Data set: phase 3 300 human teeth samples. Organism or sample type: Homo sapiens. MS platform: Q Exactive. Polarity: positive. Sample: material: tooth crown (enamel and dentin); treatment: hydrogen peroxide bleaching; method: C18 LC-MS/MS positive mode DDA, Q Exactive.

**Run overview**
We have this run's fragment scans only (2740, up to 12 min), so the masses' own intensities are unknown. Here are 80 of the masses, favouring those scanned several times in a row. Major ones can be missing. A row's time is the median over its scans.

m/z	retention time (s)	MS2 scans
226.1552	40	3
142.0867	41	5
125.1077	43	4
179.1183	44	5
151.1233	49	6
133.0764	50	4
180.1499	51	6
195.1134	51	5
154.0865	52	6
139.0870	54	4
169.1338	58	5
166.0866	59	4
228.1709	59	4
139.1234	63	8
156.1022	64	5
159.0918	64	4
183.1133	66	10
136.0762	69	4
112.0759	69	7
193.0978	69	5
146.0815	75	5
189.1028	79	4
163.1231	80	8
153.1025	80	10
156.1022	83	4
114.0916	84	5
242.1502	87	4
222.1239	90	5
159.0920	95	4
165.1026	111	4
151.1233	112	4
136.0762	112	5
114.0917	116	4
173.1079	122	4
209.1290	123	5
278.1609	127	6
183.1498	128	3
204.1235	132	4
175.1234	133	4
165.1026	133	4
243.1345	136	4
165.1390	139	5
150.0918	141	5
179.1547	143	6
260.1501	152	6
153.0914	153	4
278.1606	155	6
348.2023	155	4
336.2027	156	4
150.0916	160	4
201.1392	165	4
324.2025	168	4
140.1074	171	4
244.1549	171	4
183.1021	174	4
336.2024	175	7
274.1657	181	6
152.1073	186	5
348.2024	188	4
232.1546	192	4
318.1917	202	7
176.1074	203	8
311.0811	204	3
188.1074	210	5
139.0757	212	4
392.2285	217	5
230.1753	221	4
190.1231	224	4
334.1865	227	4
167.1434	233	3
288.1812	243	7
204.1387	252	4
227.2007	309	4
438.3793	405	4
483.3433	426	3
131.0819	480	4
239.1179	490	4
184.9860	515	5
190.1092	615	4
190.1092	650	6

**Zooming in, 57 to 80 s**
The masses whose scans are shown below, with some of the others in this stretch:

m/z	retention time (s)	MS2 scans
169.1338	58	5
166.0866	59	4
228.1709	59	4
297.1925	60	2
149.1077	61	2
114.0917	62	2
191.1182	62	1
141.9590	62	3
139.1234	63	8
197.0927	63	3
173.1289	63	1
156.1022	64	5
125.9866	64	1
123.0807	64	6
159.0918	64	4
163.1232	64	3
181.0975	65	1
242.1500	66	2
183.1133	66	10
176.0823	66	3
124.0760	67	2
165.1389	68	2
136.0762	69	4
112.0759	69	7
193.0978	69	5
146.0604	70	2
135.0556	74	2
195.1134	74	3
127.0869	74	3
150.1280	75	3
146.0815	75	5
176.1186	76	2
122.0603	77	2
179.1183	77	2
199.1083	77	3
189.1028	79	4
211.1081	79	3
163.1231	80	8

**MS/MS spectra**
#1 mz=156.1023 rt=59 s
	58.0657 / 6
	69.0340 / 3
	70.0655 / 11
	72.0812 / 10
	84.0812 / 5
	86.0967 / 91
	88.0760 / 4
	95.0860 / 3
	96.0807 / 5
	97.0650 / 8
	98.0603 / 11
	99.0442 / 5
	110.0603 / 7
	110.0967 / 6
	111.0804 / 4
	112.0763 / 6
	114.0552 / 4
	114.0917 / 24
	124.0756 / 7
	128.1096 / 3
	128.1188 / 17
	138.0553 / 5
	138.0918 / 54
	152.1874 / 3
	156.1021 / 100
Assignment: Composition C8H14NO2+; not identified further. Confidence 1.00.
Peak formulas, by exact mass: m/z 156.1021 C8H14NO2+ precursor; m/z 138.0918 C8H12NO+ (loss of H2O); m/z 124.0756 C7H10NO+ (loss of CH4O); m/z 114.0917 C6H12NO+ (loss of C2H2O); m/z 112.0763 C6H10NO+ (loss of C2H4O); m/z 111.0804 C7H11O+ (loss of CH3NO); m/z 110.0967 C7H12N+ (loss of CH2O2); m/z 110.0603 C6H8NO+ (loss of C2H6O); m/z 99.0442 C5H7O2+ (loss of C3H7N); m/z 98.0603 C5H8NO+ (loss of C3H6O); m/z 97.0650 C6H9O+ (loss of C2H5NO); m/z 96.0807 C6H10N+ (loss of C2H4O2); m/z 88.0760 C4H10NO+ (loss of C4H4O); m/z 86.0967 C5H12N+ (loss of C3H2O2); m/z 84.0812 C5H10N+ (loss of C3H4O2); m/z 72.0812 C4H10N+ (loss of C4H4O2); m/z 70.0655 C4H8N+ (loss of C4H6O2); m/z 58.0657 C3H8N+ (loss of C5H6O2)

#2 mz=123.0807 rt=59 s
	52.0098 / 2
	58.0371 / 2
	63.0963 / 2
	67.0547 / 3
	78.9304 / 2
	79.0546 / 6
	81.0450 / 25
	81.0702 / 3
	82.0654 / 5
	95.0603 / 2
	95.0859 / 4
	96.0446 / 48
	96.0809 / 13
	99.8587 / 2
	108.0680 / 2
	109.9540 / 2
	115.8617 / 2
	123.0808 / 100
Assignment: Composition C8H11O+; not identified further. This scan alone may not settle the call.

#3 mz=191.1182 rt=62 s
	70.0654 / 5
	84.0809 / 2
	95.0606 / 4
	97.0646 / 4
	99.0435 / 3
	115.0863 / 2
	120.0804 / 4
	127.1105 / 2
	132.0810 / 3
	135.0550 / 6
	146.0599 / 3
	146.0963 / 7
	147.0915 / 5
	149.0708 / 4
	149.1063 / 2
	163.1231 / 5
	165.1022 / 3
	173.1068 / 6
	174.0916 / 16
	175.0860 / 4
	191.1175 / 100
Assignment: Composition C11H15N2O+; not identified further. Confidence 0.99.
Peak formulas, by exact mass: m/z 191.1175 C11H15N2O+ precursor; m/z 174.0916 C11H12NO+ (loss of NH3); m/z 173.1068 C11H13N2+ (loss of H2O); m/z 165.1022 C9H13N2O+ (loss of C2H2); m/z 163.1231 C10H15N2+ (loss of CO); m/z 149.0708 C8H9N2O+ (loss of C3H6); m/z 147.0915 C9H11N2+ (loss of C2H4O); m/z 146.0963 C10H12N+ (loss of CH3NO); m/z 146.0599 C9H8NO+ (loss of C2H7N); m/z 135.0550 C7H7N2O+ (loss of C4H8); m/z 132.0810 C9H10N+ (loss of C2H5NO); m/z 120.0804 C8H10N+ (loss of C3H5NO); m/z 115.0863 C5H11N2O+ (loss of C6H4); m/z 97.0646 C6H9O+ (loss of C5H6N2); m/z 95.0606 C5H7N2+ (loss of C6H8O); m/z 84.0809 C5H10N+ (loss of C6H5NO); m/z 70.0654 C4H8N+ (loss of C7H7NO)

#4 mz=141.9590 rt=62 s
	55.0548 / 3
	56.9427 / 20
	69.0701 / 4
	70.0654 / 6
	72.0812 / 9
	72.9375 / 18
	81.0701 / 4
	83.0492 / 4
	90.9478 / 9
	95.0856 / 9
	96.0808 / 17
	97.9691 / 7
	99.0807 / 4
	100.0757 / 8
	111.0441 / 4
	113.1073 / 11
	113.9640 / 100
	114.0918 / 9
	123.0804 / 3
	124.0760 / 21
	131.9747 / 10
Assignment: Reads as iron adduct ion (FeC3H4NO2+). Confidence 0.97.

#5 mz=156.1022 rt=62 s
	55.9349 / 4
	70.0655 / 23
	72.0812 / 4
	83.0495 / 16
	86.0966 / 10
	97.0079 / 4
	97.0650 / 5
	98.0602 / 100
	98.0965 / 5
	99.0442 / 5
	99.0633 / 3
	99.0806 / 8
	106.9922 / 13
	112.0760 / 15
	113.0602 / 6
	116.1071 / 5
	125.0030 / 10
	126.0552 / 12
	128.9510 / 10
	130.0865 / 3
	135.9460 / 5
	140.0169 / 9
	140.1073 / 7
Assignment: C8H14NO2+; most likely C8H13NO2 as [M+H]+. No structure assigned. Confidence 0.85.
Peak formulas, by exact mass: m/z 126.0552 C6H8NO2+ (loss of C2H6); m/z 113.0602 C6H9O2+ (loss of C2H5N); m/z 112.0760 C6H10NO+ (loss of C2H4O); m/z 99.0806 C6H11O+ (loss of C2H3NO); m/z 99.0442 C5H7O2+ (loss of C3H7N); m/z 98.0965 C6H12N+ (loss of C2H2O2); m/z 98.0602 C5H8NO+ (loss of C3H6O); m/z 97.0650 C6H9O+ (loss of C2H5NO); m/z 86.0966 C5H12N+ (loss of C3H2O2); m/z 83.0495 C5H7O+ (loss of C3H7NO); m/z 70.0655 C4H8N+ (loss of C4H6O2)

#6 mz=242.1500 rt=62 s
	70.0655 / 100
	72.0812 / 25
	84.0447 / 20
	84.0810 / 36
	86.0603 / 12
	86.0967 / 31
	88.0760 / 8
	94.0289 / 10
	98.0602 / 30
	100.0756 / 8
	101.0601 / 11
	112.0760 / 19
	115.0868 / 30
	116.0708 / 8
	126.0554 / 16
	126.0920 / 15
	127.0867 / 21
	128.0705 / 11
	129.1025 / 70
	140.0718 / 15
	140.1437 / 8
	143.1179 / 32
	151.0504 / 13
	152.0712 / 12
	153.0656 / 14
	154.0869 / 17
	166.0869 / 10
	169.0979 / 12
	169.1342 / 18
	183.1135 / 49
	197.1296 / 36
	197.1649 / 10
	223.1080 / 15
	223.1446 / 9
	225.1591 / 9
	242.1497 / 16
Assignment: Composition C11H20N3O3+; not identified further. Confidence 0.91.
Peak formulas, by exact mass: m/z 242.1497 C11H20N3O3+ precursor; m/z 197.1296 C10H17N2O2+ (loss of CH3NO); m/z 183.1135 C9H15N2O2+ (loss of C2H5NO); m/z 169.1342 C9H17N2O+ (loss of C2H3NO2); m/z 169.0979 C8H13N2O2+ (loss of C3H7NO); m/z 166.0869 C9H12NO2+ (loss of C2H8N2O); m/z 154.0869 C8H12NO2+ (loss of C3H8N2O); m/z 153.0656 C7H9N2O2+ (loss of C4H11NO); m/z 152.0712 C8H10NO2+ (loss of C3H10N2O); m/z 143.1179 C7H15N2O+ (loss of C4H5NO2); m/z 140.1437 C9H18N+ (loss of C2H2N2O3); m/z 140.0718 C7H10NO2+ (loss of C4H10N2O); m/z 129.1025 C6H13N2O+ (loss of C5H7NO2); m/z 128.0705 C6H10NO2+ (loss of C5H10N2O); m/z 127.0867 C6H11N2O+ (loss of C5H9NO2); m/z 126.0920 C7H12NO+ (loss of C4H8N2O2); m/z 126.0554 C6H8NO2+ (loss of C5H12N2O); m/z 116.0708 C5H10NO2+ (loss of C6H10N2O); m/z 115.0868 C5H11N2O+ (loss of C6H9NO2); m/z 112.0760 C6H10NO+ (loss of C5H10N2O2); m/z 101.0601 C5H9O2+ (loss of C6H11N3O); m/z 100.0756 C5H10NO+ (loss of C6H10N2O2); m/z 98.0602 C5H8NO+ (loss of C6H12N2O2); m/z 94.0289 C5H4NO+ (loss of C6H16N2O2); m/z 88.0760 C4H10NO+ (loss of C7H10N2O2); m/z 86.0967 C5H12N+ (loss of C6H8N2O3); m/z 86.0603 C4H8NO+ (loss of C7H12N2O2); m/z 84.0810 C5H10N+ (loss of C6H10N2O3); m/z 84.0447 C4H6NO+ (loss of C7H14N2O2); m/z 72.0812 C4H10N+ (loss of C7H10N2O3); m/z 70.0655 C4H8N+ (loss of C7H12N2O3)

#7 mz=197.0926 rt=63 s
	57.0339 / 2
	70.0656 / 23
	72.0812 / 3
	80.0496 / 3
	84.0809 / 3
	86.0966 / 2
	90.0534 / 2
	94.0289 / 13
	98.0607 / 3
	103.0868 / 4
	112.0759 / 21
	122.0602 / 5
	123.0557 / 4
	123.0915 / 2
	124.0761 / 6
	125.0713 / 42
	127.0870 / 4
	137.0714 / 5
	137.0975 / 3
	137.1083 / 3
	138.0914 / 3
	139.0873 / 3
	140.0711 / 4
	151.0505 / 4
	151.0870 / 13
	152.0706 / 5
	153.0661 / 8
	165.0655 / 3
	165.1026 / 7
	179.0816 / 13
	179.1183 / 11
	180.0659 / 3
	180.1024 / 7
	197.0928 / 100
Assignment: Composition C9H13N2O3+; not identified further. Confidence 1.00.
Peak formulas, by exact mass: m/z 197.0928 C9H13N2O3+ precursor; m/z 180.0659 C9H10NO3+ (loss of NH3); m/z 179.0816 C9H11N2O2+ (loss of H2O); m/z 165.0655 C8H9N2O2+ (loss of CH4O); m/z 153.0661 C7H9N2O2+ (loss of C2H4O); m/z 152.0706 C8H10NO2+ (loss of CH3NO); m/z 151.0870 C8H11N2O+ (loss of CH2O2); m/z 151.0505 C7H7N2O2+ (loss of C2H6O); m/z 140.0711 C7H10NO2+ (loss of C2H3NO); m/z 139.0873 C7H11N2O+ (loss of C2H2O2); m/z 138.0914 C8H12NO+ (loss of CHNO2); m/z 137.0714 C7H9N2O+ (loss of C2H4O2); m/z 127.0870 C6H11N2O+ (loss of C3H2O2); m/z 125.0713 C6H9N2O+ (loss of C3H4O2); m/z 124.0761 C7H10NO+ (loss of C2H3NO2); m/z 123.0915 C7H11N2+ (loss of C2H2O3); m/z 123.0557 C6H7N2O+ (loss of C3H6O2); m/z 122.0602 C7H8NO+ (loss of C2H5NO2); m/z 112.0759 C6H10NO+ (loss of C3H3NO2); m/z 98.0607 C5H8NO+ (loss of C4H5NO2); m/z 94.0289 C5H4NO+ (loss of C4H9NO2); m/z 84.0809 C5H10N+ (loss of C4H3NO3); m/z 80.0496 C5H6N+ (loss of C4H7NO3); m/z 72.0812 C4H10N+ (loss of C5H3NO3); m/z 70.0656 C4H8N+ (loss of C5H5NO3); m/z 57.0339 C3H5O+ (loss of C6H8N2O2)

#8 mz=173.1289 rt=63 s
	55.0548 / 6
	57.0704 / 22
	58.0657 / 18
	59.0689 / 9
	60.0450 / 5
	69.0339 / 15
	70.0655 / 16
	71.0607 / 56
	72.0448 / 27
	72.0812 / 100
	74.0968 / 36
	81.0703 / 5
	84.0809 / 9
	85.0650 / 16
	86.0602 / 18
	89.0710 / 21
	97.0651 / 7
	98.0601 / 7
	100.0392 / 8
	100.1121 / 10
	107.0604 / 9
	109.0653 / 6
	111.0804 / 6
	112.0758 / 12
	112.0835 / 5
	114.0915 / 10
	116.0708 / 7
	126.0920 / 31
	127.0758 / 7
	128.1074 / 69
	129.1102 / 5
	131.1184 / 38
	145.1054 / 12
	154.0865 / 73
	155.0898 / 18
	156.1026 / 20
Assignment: Appears at about the same time as scan 5, and the two masses fit one molecule, C8H13NO2, as [M+H]+ there and [M+NH4]+ here. That would make the ion C8H17N2O2+.
Peak formulas, by exact mass: m/z 156.1026 C8H14NO2+ (loss of NH3); m/z 131.1184 C6H15N2O+ (loss of C2H2O); m/z 128.1074 C7H14NO+ (loss of CH3NO); m/z 127.0758 C7H11O2+ (loss of CH6N2); m/z 126.0920 C7H12NO+ (loss of CH5NO); m/z 116.0708 C5H10NO2+ (loss of C3H7N); m/z 114.0915 C6H12NO+ (loss of C2H5NO); m/z 112.0758 C6H10NO+ (loss of C2H7NO); m/z 111.0804 C7H11O+ (loss of CH6N2O); m/z 109.0653 C7H9O+; m/z 107.0604 C6H7N2+; m/z 100.1121 C6H14N+ (loss of C2H3NO2); m/z 100.0392 C4H6NO2+ (loss of C4H11N); m/z 98.0601 C5H8NO+ (loss of C3H9NO); m/z 97.0651 C6H9O+ (loss of C2H8N2O); m/z 89.0710 C3H9N2O+ (loss of C5H8O); m/z 86.0602 C4H8NO+ (loss of C4H9NO); m/z 85.0650 C5H9O+ (loss of C3H8N2O); m/z 84.0809 C5H10N+ (loss of C3H7NO2); m/z 81.0703 C6H9+ (loss of C2H8N2O2); m/z 74.0968 C4H12N+ (loss of C4H5NO2); m/z 72.0812 C4H10N+ (loss of C4H7NO2); m/z 72.0448 C3H6NO+ (loss of C5H11NO); m/z 71.0607 C3H7N2+ (loss of C5H10O2); m/z 70.0655 C4H8N+ (loss of C4H9NO2); m/z 69.0339 C4H5O+ (loss of C4H12N2O); m/z 60.0450 C2H6NO+ (loss of C6H11NO); m/z 58.0657 C3H8N+ (loss of C5H9NO2); m/z 57.0704 C4H9+ (loss of C4H8N2O2); m/z 55.0548 C4H7+ (loss of C4H10N2O2)

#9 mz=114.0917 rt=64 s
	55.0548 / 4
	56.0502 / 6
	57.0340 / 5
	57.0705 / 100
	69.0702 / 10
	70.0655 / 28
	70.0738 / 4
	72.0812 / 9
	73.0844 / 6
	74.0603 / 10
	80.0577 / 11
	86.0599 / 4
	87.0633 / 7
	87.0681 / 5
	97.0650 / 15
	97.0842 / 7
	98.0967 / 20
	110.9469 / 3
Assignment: C6H12NO+; most likely C6H11NO as [M+H]+. No structure assigned. Confidence 0.80.
Peak formulas, by exact mass: m/z 97.0650 C6H9O+ (loss of NH3); m/z 74.0603 C3H8NO+ (loss of C3H4); m/z 72.0812 C4H10N+ (loss of C2H2O); m/z 70.0655 C4H8N+ (loss of C2H4O); m/z 69.0702 C5H9+ (loss of CH3NO); m/z 57.0705 C4H9+ (loss of C2H3NO); m/z 57.0340 C3H5O+ (loss of C3H7N); m/z 56.0502 C3H6N+ (loss of C3H6O)

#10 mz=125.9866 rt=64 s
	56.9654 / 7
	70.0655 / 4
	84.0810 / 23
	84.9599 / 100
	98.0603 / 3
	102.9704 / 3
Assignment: Likely inorganic or metal-containing ion. Confidence 0.80.

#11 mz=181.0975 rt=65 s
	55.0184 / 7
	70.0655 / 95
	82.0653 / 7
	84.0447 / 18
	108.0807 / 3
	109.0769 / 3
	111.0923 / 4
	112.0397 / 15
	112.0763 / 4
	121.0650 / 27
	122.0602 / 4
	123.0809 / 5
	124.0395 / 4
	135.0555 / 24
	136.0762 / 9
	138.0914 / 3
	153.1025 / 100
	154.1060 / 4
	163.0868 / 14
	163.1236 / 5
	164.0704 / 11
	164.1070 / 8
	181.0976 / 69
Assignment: Composition C9H13N2O2+; not identified further. Confidence 0.99.
Peak formulas, by exact mass: m/z 181.0976 C9H13N2O2+ precursor; m/z 164.0704 C9H10NO2+ (loss of NH3); m/z 163.0868 C9H11N2O+ (loss of H2O); m/z 153.1025 C8H13N2O+ (loss of CO); m/z 136.0762 C8H10NO+ (loss of CH3NO); m/z 135.0555 C7H7N2O+ (loss of C2H6O); m/z 124.0395 C6H6NO2+ (loss of C3H7N); m/z 123.0809 C8H11O+ (loss of CH2N2O); m/z 121.0650 C8H9O+ (loss of CH4N2O); m/z 112.0397 C5H6NO2+ (loss of C4H7N); m/z 84.0447 C4H6NO+ (loss of C5H7NO); m/z 82.0653 C5H8N+ (loss of C4H5NO2); m/z 70.0655 C4H8N+ (loss of C5H5NO2); m/z 55.0184 C3H3O+ (loss of C6H10N2O)

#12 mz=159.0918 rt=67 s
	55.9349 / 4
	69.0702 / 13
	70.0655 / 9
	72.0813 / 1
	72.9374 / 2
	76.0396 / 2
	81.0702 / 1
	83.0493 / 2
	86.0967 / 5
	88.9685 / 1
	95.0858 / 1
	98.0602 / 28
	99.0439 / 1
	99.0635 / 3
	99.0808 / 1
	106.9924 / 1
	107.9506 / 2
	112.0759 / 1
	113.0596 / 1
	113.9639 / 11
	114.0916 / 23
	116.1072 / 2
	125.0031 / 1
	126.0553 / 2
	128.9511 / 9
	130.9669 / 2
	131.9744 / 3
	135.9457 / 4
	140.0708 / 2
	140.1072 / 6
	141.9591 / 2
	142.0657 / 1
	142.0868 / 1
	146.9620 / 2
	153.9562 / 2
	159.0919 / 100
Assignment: Best ion formula, uncertain: C10H11N2+. This scan alone may not settle the call.

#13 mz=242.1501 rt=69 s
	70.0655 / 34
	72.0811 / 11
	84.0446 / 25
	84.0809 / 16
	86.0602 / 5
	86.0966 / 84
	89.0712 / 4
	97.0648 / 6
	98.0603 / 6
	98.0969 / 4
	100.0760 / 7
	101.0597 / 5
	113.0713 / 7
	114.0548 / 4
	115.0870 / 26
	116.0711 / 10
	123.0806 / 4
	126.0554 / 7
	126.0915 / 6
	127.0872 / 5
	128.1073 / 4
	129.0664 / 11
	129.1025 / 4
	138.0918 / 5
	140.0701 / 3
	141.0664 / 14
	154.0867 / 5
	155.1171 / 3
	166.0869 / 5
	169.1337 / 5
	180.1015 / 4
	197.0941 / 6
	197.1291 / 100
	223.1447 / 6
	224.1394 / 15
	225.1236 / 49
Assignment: Composition C11H20N3O3+; not identified further. Confidence 0.98.
Possible structures for C11H19N3O3 [M+H]+ (probability): CC(C)CC1NC(=O)C(CCC(N)=O)NC1=O 0.13; none of these 0.87
Peak formulas, by exact mass: m/z 225.1236 C11H17N2O3+ (loss of NH3); m/z 224.1394 C11H18N3O2+ (loss of H2O); m/z 197.1291 C10H17N2O2+ (loss of CH3NO); m/z 180.1015 C10H14NO2+ (loss of CH6N2O); m/z 169.1337 C9H17N2O+ (loss of C2H3NO2); m/z 166.0869 C9H12NO2+ (loss of C2H8N2O); m/z 154.0867 C8H12NO2+ (loss of C3H8N2O); m/z 141.0664 C6H9N2O2+ (loss of C5H11NO); m/z 138.0918 C8H12NO+ (loss of C3H8N2O2); m/z 129.1025 C6H13N2O+ (loss of C5H7NO2); m/z 129.0664 C5H9N2O2+ (loss of C6H11NO); m/z 127.0872 C6H11N2O+ (loss of C5H9NO2); m/z 126.0915 C7H12NO+ (loss of C4H8N2O2); m/z 126.0554 C6H8NO2+ (loss of C5H12N2O); m/z 123.0806 C8H11O+ (loss of C3H9N3O2); m/z 116.0711 C5H10NO2+ (loss of C6H10N2O); m/z 115.0870 C5H11N2O+ (loss of C6H9NO2); m/z 113.0713 C5H9N2O+ (loss of C6H11NO2); m/z 101.0597 C5H9O2+ (loss of C6H11N3O); m/z 100.0760 C5H10NO+ (loss of C6H10N2O2); m/z 98.0603 C5H8NO+ (loss of C6H12N2O2); m/z 97.0648 C6H9O+ (loss of C5H11N3O2); m/z 86.0966 C5H12N+ (loss of C6H8N2O3); m/z 86.0602 C4H8NO+ (loss of C7H12N2O2); m/z 84.0809 C5H10N+ (loss of C6H10N2O3); m/z 84.0446 C4H6NO+ (loss of C7H14N2O2); m/z 72.0811 C4H10N+ (loss of C7H10N2O3); m/z 70.0655 C4H8N+ (loss of C7H12N2O3)

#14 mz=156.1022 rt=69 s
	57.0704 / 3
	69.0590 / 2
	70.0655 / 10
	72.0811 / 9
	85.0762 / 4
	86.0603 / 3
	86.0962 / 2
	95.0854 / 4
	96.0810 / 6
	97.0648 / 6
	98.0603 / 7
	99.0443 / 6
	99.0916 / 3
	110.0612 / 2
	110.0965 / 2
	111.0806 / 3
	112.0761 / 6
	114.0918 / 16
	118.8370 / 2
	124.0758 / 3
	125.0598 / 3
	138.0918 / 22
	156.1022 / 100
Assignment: Composition C8H14NO2+; not identified further. Confidence 1.00.
Peak formulas, by exact mass: m/z 156.1022 C8H14NO2+ precursor; m/z 138.0918 C8H12NO+ (loss of H2O); m/z 125.0598 C7H9O2+ (loss of CH5N); m/z 124.0758 C7H10NO+ (loss of CH4O); m/z 114.0918 C6H12NO+ (loss of C2H2O); m/z 112.0761 C6H10NO+ (loss of C2H4O); m/z 111.0806 C7H11O+ (loss of CH3NO); m/z 110.0965 C7H12N+ (loss of CH2O2); m/z 110.0612 C6H8NO+ (loss of C2H6O); m/z 99.0443 C5H7O2+ (loss of C3H7N); m/z 98.0603 C5H8NO+ (loss of C3H6O); m/z 97.0648 C6H9O+ (loss of C2H5NO); m/z 96.0810 C6H10N+ (loss of C2H4O2); m/z 95.0854 C7H11+ (loss of CH3NO2); m/z 86.0962 C5H12N+ (loss of C3H2O2); m/z 86.0603 C4H8NO+ (loss of C4H6O); m/z 72.0811 C4H10N+ (loss of C4H4O2); m/z 70.0655 C4H8N+ (loss of C4H6O2); m/z 57.0704 C4H9+ (loss of C4H5NO2)

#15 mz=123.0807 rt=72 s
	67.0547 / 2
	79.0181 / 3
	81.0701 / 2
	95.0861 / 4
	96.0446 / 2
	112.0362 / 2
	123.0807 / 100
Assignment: C8H11O+; most likely C8H10O as [M+H]+. No structure assigned. Confidence 0.94.
Peak formulas, by exact mass: m/z 123.0807 C8H11O+ precursor; m/z 95.0861 C7H11+ (loss of CO); m/z 81.0701 C6H9+ (loss of C2H2O); m/z 79.0181 C5H3O+ (loss of C3H8); m/z 67.0547 C5H7+ (loss of C3H4O)

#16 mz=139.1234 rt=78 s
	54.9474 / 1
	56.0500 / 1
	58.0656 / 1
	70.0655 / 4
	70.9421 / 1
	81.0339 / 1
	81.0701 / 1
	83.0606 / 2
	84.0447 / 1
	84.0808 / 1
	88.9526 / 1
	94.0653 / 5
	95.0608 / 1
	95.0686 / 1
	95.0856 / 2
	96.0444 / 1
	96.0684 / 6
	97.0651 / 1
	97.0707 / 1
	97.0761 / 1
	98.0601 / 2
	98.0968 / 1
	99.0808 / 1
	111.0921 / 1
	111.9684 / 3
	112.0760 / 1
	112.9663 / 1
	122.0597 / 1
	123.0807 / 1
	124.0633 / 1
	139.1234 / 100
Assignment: Composition C8H15N2+; not identified further. Confidence 0.98.
Peak formulas, by exact mass: m/z 139.1234 C8H15N2+ precursor; m/z 111.0921 C6H11N2+ (loss of C2H4); m/z 98.0968 C6H12N+ (loss of C2H3N); m/z 97.0761 C5H9N2+ (loss of C3H6); m/z 95.0856 C7H11+ (loss of CH4N2); m/z 95.0608 C5H7N2+ (loss of C3H8); m/z 94.0653 C6H8N+ (loss of C2H7N); m/z 84.0808 C5H10N+ (loss of C3H5N); m/z 83.0606 C4H7N2+ (loss of C4H8); m/z 81.0701 C6H9+ (loss of C2H6N2); m/z 70.0655 C4H8N+ (loss of C4H7N); m/z 58.0656 C3H8N+ (loss of C5H7N); m/z 56.0500 C3H6N+ (loss of C5H9N)

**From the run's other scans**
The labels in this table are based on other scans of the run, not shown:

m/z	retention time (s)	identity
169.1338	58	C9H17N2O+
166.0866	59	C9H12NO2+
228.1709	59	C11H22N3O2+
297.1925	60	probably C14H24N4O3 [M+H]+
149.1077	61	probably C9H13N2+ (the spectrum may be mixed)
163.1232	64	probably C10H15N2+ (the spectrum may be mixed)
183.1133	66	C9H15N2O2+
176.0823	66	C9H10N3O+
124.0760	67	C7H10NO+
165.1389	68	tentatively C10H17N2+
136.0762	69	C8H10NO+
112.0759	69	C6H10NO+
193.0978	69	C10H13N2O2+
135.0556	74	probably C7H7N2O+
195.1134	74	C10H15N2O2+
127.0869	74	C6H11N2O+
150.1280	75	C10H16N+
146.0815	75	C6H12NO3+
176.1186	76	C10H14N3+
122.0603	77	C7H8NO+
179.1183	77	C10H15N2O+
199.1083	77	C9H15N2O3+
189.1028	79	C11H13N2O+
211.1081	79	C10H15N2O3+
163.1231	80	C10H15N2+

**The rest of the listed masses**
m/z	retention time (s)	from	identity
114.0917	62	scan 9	probably C6H11NO [M+H]+
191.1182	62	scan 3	C11H15N2O+
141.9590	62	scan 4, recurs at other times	probably an iron adduct ion (perhaps background, or a peak's tail)
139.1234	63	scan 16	C8H15N2+
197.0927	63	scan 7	C9H13N2O3+
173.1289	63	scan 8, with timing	probably [M+NH4]+ of the molecule that gives 156.1022 (C8H13NO2)
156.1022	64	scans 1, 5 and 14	probably C8H13NO2 [M+H]+
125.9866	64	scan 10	probably an inorganic or metal-containing ion
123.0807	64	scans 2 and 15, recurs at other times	probably C8H10O [M+H]+ (perhaps background, or a peak's tail)
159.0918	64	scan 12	tentatively C10H11N2+
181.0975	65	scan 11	C9H13N2O2+
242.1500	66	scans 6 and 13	C11H20N3O3+
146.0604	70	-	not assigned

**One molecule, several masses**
- At 64 s, 2 masses probably come from one molecule, C8H13NO2: 156.1022 [M+H]+ and 173.1289 [M+NH4]+.